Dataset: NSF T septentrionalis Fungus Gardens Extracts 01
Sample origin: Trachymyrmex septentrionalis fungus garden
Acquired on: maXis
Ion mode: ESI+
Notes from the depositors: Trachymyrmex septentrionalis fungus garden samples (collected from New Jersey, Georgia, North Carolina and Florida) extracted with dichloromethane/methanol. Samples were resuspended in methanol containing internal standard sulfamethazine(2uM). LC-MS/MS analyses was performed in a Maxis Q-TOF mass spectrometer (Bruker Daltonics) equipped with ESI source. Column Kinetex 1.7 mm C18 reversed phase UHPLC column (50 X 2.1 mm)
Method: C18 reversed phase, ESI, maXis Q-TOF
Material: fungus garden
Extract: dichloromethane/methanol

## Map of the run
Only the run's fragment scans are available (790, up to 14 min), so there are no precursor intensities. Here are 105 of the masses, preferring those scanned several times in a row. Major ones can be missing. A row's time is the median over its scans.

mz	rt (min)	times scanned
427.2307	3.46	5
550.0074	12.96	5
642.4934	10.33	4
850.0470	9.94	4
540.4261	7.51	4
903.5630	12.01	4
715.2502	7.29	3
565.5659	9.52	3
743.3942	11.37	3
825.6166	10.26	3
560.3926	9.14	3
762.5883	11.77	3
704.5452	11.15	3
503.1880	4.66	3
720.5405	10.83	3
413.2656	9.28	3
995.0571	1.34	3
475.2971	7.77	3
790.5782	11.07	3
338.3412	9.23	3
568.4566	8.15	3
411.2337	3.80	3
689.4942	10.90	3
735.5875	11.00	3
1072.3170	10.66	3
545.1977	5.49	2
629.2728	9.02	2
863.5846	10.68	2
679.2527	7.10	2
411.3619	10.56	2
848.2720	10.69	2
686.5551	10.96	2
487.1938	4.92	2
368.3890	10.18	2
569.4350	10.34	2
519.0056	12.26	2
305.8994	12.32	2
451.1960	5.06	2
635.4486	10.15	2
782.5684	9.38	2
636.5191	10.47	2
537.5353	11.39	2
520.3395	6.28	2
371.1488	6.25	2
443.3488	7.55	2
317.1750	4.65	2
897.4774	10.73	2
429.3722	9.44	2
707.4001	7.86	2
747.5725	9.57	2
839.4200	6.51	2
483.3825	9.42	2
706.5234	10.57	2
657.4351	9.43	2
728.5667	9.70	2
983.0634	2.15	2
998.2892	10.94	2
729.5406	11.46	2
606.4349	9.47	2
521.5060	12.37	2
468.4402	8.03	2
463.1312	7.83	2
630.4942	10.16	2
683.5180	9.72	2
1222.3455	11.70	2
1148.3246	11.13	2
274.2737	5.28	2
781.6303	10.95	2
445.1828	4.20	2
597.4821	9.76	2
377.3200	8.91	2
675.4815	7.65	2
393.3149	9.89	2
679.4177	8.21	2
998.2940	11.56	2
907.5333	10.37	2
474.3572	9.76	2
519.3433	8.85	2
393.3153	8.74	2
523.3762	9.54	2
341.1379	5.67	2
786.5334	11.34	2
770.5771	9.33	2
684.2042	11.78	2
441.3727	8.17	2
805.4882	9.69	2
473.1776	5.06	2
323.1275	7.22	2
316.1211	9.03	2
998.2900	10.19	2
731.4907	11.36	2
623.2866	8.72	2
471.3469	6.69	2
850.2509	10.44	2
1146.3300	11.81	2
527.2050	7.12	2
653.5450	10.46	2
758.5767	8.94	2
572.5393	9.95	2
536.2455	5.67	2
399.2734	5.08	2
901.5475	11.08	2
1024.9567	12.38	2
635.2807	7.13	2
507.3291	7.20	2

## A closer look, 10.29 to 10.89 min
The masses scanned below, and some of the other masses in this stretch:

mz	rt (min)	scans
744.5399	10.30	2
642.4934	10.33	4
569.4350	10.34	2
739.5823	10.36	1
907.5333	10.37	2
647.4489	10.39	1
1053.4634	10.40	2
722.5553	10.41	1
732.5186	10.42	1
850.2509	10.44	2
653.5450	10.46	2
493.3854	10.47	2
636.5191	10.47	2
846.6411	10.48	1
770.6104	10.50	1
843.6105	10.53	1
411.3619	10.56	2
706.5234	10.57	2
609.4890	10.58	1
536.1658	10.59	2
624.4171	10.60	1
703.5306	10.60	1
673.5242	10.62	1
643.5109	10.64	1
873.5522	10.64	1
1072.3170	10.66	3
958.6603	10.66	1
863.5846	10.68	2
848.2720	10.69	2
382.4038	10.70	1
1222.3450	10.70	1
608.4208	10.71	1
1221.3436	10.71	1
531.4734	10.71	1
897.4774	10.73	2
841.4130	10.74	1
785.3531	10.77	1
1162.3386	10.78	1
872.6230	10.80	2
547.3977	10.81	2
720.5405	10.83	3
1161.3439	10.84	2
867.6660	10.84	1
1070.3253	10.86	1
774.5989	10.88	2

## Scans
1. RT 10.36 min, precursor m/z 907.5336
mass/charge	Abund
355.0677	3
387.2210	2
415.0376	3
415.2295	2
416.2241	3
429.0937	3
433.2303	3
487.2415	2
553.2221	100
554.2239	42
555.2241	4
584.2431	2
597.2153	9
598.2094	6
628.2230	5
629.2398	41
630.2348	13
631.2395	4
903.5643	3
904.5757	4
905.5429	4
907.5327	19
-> Ion formula probably C55H72N4NaO6+.
Ranked candidates for C55H72N4O6 [M+Na]+: Pheophytin-b, C=Cc1c(C)c2cc3nc(c4c5[nH]c(cc6nc(cc1[nH]2)C(C=O)=C6CC)c(C)c5C(=O)C4C(=O)OC)C(CCC(=O)OCC=C(C)CCCC(C)CCCC(C)CCCC(C)C)C3C 0.12; other 0.88

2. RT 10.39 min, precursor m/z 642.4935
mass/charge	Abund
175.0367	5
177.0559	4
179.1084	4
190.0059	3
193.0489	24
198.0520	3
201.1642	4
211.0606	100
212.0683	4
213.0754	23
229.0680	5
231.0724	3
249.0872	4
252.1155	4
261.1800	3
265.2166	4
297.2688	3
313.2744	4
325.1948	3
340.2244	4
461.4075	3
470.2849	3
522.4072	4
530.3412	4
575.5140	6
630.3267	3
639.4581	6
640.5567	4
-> Ion formula probably C36H68NO8+.
Peak assignments: m/z 213.0754 C10H13O5+; m/z 211.0606 C10H11O5+; m/z 201.1642 C15H21+; m/z 193.0489 C10H9O4+

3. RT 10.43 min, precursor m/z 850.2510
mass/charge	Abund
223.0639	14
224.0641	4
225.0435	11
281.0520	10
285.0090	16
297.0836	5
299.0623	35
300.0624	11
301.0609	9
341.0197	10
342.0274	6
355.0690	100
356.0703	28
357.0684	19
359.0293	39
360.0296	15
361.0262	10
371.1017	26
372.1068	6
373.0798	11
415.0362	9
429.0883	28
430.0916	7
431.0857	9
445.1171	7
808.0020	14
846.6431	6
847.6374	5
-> Likely siloxane background ion.

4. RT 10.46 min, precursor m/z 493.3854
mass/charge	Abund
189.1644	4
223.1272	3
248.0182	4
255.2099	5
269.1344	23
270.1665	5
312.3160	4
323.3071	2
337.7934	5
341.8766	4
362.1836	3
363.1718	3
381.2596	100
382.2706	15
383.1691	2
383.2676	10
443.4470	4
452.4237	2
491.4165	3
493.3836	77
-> Candidate ion formulas, none certain: C25H53N2O7+, score 0.11.

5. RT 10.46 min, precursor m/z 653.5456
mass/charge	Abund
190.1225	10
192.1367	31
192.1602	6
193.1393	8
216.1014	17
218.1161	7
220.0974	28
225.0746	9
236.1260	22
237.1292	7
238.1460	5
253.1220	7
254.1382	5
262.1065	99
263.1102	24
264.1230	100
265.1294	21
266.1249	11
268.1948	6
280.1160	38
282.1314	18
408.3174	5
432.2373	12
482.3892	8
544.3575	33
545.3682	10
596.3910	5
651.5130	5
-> Ion formula probably C38H73N2O6+. Another ion of the same compound would help confirm this.
Peak assignments: m/z 265.1294 C14H19NO4+•; m/z 264.1230 C14H18NO4+; m/z 262.1065 C14H16NO4+; m/z 254.1382 C13H20NO4+; m/z 253.1220 C17H17O2+; m/z 225.0746 C11H13O5+; m/z 220.0974 C12H14NO3+; m/z 216.1014 C13H14NO2+; m/z 192.1602 C9H22NO3+; m/z 190.1225 C12H16NO+

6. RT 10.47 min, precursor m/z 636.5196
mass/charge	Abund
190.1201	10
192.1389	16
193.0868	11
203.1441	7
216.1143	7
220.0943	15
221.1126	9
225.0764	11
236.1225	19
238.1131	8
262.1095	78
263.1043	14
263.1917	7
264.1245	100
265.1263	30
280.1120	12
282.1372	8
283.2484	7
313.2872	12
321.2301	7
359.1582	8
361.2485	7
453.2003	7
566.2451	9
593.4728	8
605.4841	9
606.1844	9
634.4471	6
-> Ion formula probably C38H70NO6+. This scan alone may not settle the call.

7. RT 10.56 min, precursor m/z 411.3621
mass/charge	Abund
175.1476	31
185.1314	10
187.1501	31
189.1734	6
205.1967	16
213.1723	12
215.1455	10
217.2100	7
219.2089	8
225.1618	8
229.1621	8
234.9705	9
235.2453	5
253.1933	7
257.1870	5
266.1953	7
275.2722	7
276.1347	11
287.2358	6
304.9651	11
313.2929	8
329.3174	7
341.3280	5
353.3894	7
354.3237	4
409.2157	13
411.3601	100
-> Ion formula C29H47O+; adduct and structure open. This scan alone may not settle the call.

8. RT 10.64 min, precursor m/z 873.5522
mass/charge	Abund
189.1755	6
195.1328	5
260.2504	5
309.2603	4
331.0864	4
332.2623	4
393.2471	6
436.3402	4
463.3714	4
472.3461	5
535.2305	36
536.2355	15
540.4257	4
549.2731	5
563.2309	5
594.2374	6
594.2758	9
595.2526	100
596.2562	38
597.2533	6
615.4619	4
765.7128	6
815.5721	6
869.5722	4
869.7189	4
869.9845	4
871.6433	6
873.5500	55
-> Ion C54H73N4O6+, likely [M+H]+ of C54H72N4O6; structure open.
Peak assignments: m/z 873.5500 C54H73N4O6+ (precursor); m/z 595.2526 C34H35N4O6+; m/z 563.2309 C33H31N4O5+; m/z 549.2731 C35H37N2O4+; m/z 540.4257 C31H58NO6+; m/z 195.1328 C7H19N2O4+
Ranked candidates for C54H72N4O6 [M+H]+: CCC1=C(C)c2cc3[nH]c(cc4nc(c5c6[nH]c(cc1n2)c(C)c6C(=O)C5C(=O)OC)C(CCC(=O)OCC=C(C)CCCC(C)CCCC(C)CCCC(C)C)C4C)c(C)c3C=O 0.19; CCC1=C(C)c2cc3[nH]c(cc4nc(c5c6[nH]c(cc1n2)c(C)c6C(O)=C5C(=O)OC)C(CCC(=O)OCC=C(C)CCCC(C)CCCC(C)CCCC(C)C)C4C)c(C)c3C=O 0.04; CCC1=C(C)c2cc3nc(cc4[nH]c(c5c6[nH]c(cc1n2)c(C)c6C(O)=C5C(=O)OC)C(CCC(=O)OCC=C(C)CCCC(C)CCCC(C)CCCC(C)C)C4C)C(C)=C3C=O 0.04; other 0.73

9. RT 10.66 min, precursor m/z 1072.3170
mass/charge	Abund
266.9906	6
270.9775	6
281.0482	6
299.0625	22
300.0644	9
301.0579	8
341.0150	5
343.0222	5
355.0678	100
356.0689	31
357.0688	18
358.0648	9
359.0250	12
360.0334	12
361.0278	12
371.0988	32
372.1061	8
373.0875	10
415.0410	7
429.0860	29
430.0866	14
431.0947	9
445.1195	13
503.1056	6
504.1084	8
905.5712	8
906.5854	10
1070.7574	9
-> Likely siloxane background ion.

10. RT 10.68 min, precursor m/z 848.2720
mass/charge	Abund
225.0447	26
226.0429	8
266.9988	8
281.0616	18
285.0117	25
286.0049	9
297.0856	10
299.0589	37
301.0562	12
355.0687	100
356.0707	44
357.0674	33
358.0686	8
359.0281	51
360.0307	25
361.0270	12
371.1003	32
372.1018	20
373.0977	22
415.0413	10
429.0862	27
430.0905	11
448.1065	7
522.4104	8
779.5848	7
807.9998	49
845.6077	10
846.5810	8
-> Likely siloxane background ion.

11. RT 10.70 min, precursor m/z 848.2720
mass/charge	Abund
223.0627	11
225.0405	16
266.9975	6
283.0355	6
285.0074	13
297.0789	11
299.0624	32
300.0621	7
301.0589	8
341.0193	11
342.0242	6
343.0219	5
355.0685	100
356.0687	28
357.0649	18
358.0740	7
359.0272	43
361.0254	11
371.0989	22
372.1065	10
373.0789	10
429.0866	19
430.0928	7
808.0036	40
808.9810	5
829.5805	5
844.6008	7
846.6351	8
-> Likely siloxane background ion.

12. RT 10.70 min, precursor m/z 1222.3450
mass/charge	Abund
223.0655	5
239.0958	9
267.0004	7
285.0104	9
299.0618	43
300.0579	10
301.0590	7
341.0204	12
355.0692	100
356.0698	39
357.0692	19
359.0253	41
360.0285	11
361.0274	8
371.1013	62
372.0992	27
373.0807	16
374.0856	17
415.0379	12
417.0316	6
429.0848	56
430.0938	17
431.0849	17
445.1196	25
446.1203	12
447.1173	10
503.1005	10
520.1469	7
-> Likely siloxane background ion.

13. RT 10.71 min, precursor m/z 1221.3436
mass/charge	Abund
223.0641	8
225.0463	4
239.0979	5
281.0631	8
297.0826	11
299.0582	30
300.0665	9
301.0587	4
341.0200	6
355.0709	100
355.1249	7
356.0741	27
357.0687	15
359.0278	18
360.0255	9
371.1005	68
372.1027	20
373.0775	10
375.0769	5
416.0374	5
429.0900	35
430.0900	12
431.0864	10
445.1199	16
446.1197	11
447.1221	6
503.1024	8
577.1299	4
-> Likely siloxane background ion.

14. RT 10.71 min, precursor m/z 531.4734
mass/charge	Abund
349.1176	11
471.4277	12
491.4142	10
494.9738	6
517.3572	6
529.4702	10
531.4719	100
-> Ion formula probably C33H64NaO3+. Another ion of the same compound would help confirm this.

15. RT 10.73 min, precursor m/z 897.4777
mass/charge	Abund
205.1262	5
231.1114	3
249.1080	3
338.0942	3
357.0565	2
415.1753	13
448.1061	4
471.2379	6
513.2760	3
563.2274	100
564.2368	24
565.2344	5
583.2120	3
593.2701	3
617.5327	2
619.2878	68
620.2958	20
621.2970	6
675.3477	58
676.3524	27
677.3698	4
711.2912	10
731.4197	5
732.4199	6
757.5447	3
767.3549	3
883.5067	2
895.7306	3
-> Ion formula probably C53H69O12+.
Peak assignments: m/z 677.3698 C40H53O9+; m/z 620.2958 C36H44O9+•; m/z 619.2878 C36H43O9+; m/z 564.2368 C32H36O9+•; m/z 563.2274 C32H35O9+; m/z 471.2379 C27H35O7+; m/z 415.1753 C23H27O7+
Ranked candidates for C53H68O12 [M+H]+: CC(C)(C)c1cc(CCC(=O)OCC(COC(=O)CCc2ccc(O)cc2)(COC(=O)CCc2ccc(O)cc2)COC(=O)CCc2cc(C(C)(C)C)c(O)c(C(C)(C)C)c2)ccc1O (in silico) 0.14; other 0.86

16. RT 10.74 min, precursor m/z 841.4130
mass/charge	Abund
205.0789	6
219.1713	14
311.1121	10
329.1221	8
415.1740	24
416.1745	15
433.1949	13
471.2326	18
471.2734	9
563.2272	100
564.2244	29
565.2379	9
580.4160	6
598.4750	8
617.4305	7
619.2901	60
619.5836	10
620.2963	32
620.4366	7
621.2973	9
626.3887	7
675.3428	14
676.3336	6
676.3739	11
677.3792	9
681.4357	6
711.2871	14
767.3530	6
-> Tentatively CC(C)(C)c1cc(CCC(=O)OCC(COC(=O)CCc2ccc(O)cc2)(COC(=O)CCc2ccc(O)cc2)COC(=O)CCc2ccc(O)cc2)cc(C(C)(C)C)c1O (C49H60O12, [M+H]+). This scan alone may not settle the call.
Peak assignments: m/z 676.3739 C44H52O6+•; m/z 620.2963 C36H44O9+•; m/z 619.2901 C36H43O9+; m/z 563.2272 C32H35O9+; m/z 471.2734 C28H39O6+; m/z 471.2326 C34H31O2+; m/z 433.1949 C34H25+; m/z 415.1740 C23H27O7+; m/z 329.1221 C15H21O8+; m/z 311.1121 C15H19O7+
Ranked candidates for C49H60O12 [M+H]+: CC(C)(C)c1cc(CCC(=O)OCC(COC(=O)CCc2ccc(O)cc2)(COC(=O)CCc2ccc(O)cc2)COC(=O)CCc2ccc(O)cc2)cc(C(C)(C)C)c1O 0.59; other 0.41

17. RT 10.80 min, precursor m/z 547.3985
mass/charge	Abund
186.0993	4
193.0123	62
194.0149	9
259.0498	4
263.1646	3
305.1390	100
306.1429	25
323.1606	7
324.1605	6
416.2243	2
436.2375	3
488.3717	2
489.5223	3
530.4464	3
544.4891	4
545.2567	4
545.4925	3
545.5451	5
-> Ion C33H55O6+, likely [M+H]+ of C33H54O6; structure open.
Peak assignments: m/z 305.1390 C17H21O5+; m/z 193.0123 C9H5O5+
Ranked candidates for C33H54O6 [M+H]+: Tris(2-ethylhexyl)trimellitate, CCCCC(CC)COC(=O)c1ccc(C(=O)OCC(CC)CCCC)c(C(=O)OCC(CC)CCCC)c1 0.27; trioctyl benzene-1,2,4-tricarboxylate, CCCCCCCCOC(=O)c1ccc(C(=O)OCCCCCCCC)c(C(=O)OCCCCCCCC)c1 0.19; tris(6-methylheptyl) benzene-1,2,4-tricarboxylate, CC(C)CCCCCOC(=O)c1ccc(C(=O)OCCCCCC(C)C)c(C(=O)OCCCCCC(C)C)c1 0.05; trioctan-2-yl benzene-1,2,4-tricarboxylate, CCCCCCC(C)OC(=O)c1ccc(C(=O)OC(C)CCCCCC)c(C(=O)OC(C)CCCCCC)c1 0.04; other 0.45

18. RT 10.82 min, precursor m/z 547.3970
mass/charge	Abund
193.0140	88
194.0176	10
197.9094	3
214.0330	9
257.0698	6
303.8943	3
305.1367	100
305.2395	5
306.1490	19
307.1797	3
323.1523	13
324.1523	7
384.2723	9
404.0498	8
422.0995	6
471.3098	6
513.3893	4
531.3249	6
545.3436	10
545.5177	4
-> Ion formula C33H55O6+; adduct and structure open. This scan alone may not settle the call.

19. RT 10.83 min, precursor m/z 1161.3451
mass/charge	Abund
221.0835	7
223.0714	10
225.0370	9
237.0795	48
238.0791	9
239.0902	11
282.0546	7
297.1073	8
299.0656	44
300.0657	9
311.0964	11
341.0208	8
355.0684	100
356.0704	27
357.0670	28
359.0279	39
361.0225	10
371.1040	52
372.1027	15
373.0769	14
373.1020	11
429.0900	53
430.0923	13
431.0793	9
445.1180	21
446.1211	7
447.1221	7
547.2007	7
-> Likely siloxane background ion. This scan alone may not settle the call.

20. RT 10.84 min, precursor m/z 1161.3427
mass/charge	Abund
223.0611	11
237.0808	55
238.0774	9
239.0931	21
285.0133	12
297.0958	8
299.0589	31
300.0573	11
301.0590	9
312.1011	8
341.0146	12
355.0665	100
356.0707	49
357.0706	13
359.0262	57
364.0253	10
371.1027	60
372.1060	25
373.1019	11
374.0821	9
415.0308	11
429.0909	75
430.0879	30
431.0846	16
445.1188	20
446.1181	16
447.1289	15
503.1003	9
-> Likely siloxane background ion.

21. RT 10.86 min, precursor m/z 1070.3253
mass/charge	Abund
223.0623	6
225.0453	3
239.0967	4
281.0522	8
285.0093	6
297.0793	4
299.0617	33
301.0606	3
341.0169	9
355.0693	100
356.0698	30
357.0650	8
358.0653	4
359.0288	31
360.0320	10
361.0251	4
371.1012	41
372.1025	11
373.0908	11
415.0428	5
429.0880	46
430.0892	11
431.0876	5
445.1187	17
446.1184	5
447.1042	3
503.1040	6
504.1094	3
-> Likely siloxane background ion.

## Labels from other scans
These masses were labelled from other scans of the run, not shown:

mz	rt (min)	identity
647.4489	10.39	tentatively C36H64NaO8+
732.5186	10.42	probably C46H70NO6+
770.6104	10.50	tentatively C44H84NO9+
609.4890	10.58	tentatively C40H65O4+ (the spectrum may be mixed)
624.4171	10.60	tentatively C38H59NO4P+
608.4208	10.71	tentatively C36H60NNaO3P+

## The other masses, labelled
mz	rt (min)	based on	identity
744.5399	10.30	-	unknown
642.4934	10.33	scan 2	tentatively C36H68NO8+
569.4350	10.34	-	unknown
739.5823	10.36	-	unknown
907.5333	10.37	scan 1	tentatively C55H72N4NaO6+
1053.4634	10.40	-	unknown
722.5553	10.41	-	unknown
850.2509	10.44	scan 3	probably a siloxane background ion
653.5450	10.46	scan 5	tentatively C38H73N2O6+
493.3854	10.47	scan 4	unknown
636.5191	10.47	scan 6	tentatively C38H70NO6+
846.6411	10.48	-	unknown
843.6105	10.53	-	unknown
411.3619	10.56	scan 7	probably C29H47O+
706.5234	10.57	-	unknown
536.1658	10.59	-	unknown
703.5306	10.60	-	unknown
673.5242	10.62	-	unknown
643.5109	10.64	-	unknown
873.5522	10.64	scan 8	probably C54H72N4O6 [M+H]+
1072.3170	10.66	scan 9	probably a siloxane background ion
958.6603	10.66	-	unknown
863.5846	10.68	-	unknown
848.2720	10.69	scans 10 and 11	probably a siloxane background ion
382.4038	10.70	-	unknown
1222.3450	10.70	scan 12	probably a siloxane background ion
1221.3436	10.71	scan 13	probably a siloxane background ion
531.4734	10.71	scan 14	tentatively C33H64NaO3+
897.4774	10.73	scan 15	tentatively C53H69O12+
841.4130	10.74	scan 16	tentatively CC(C)(C)c1cc(CCC(=O)OCC(COC(=O)CCc2ccc(O)cc2)(COC(=O)CCc2ccc(O)cc2)COC(=O)CCc2ccc(O)cc2)cc(C(C)(C)C)c1O, C49H60O12 [M+H]+, usually a lab contaminant
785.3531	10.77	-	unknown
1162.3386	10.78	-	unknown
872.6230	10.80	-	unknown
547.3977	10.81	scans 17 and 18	probably C33H54O6 [M+H]+
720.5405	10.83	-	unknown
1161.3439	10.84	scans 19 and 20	probably a siloxane background ion
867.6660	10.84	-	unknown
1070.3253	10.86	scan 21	probably a siloxane background ion
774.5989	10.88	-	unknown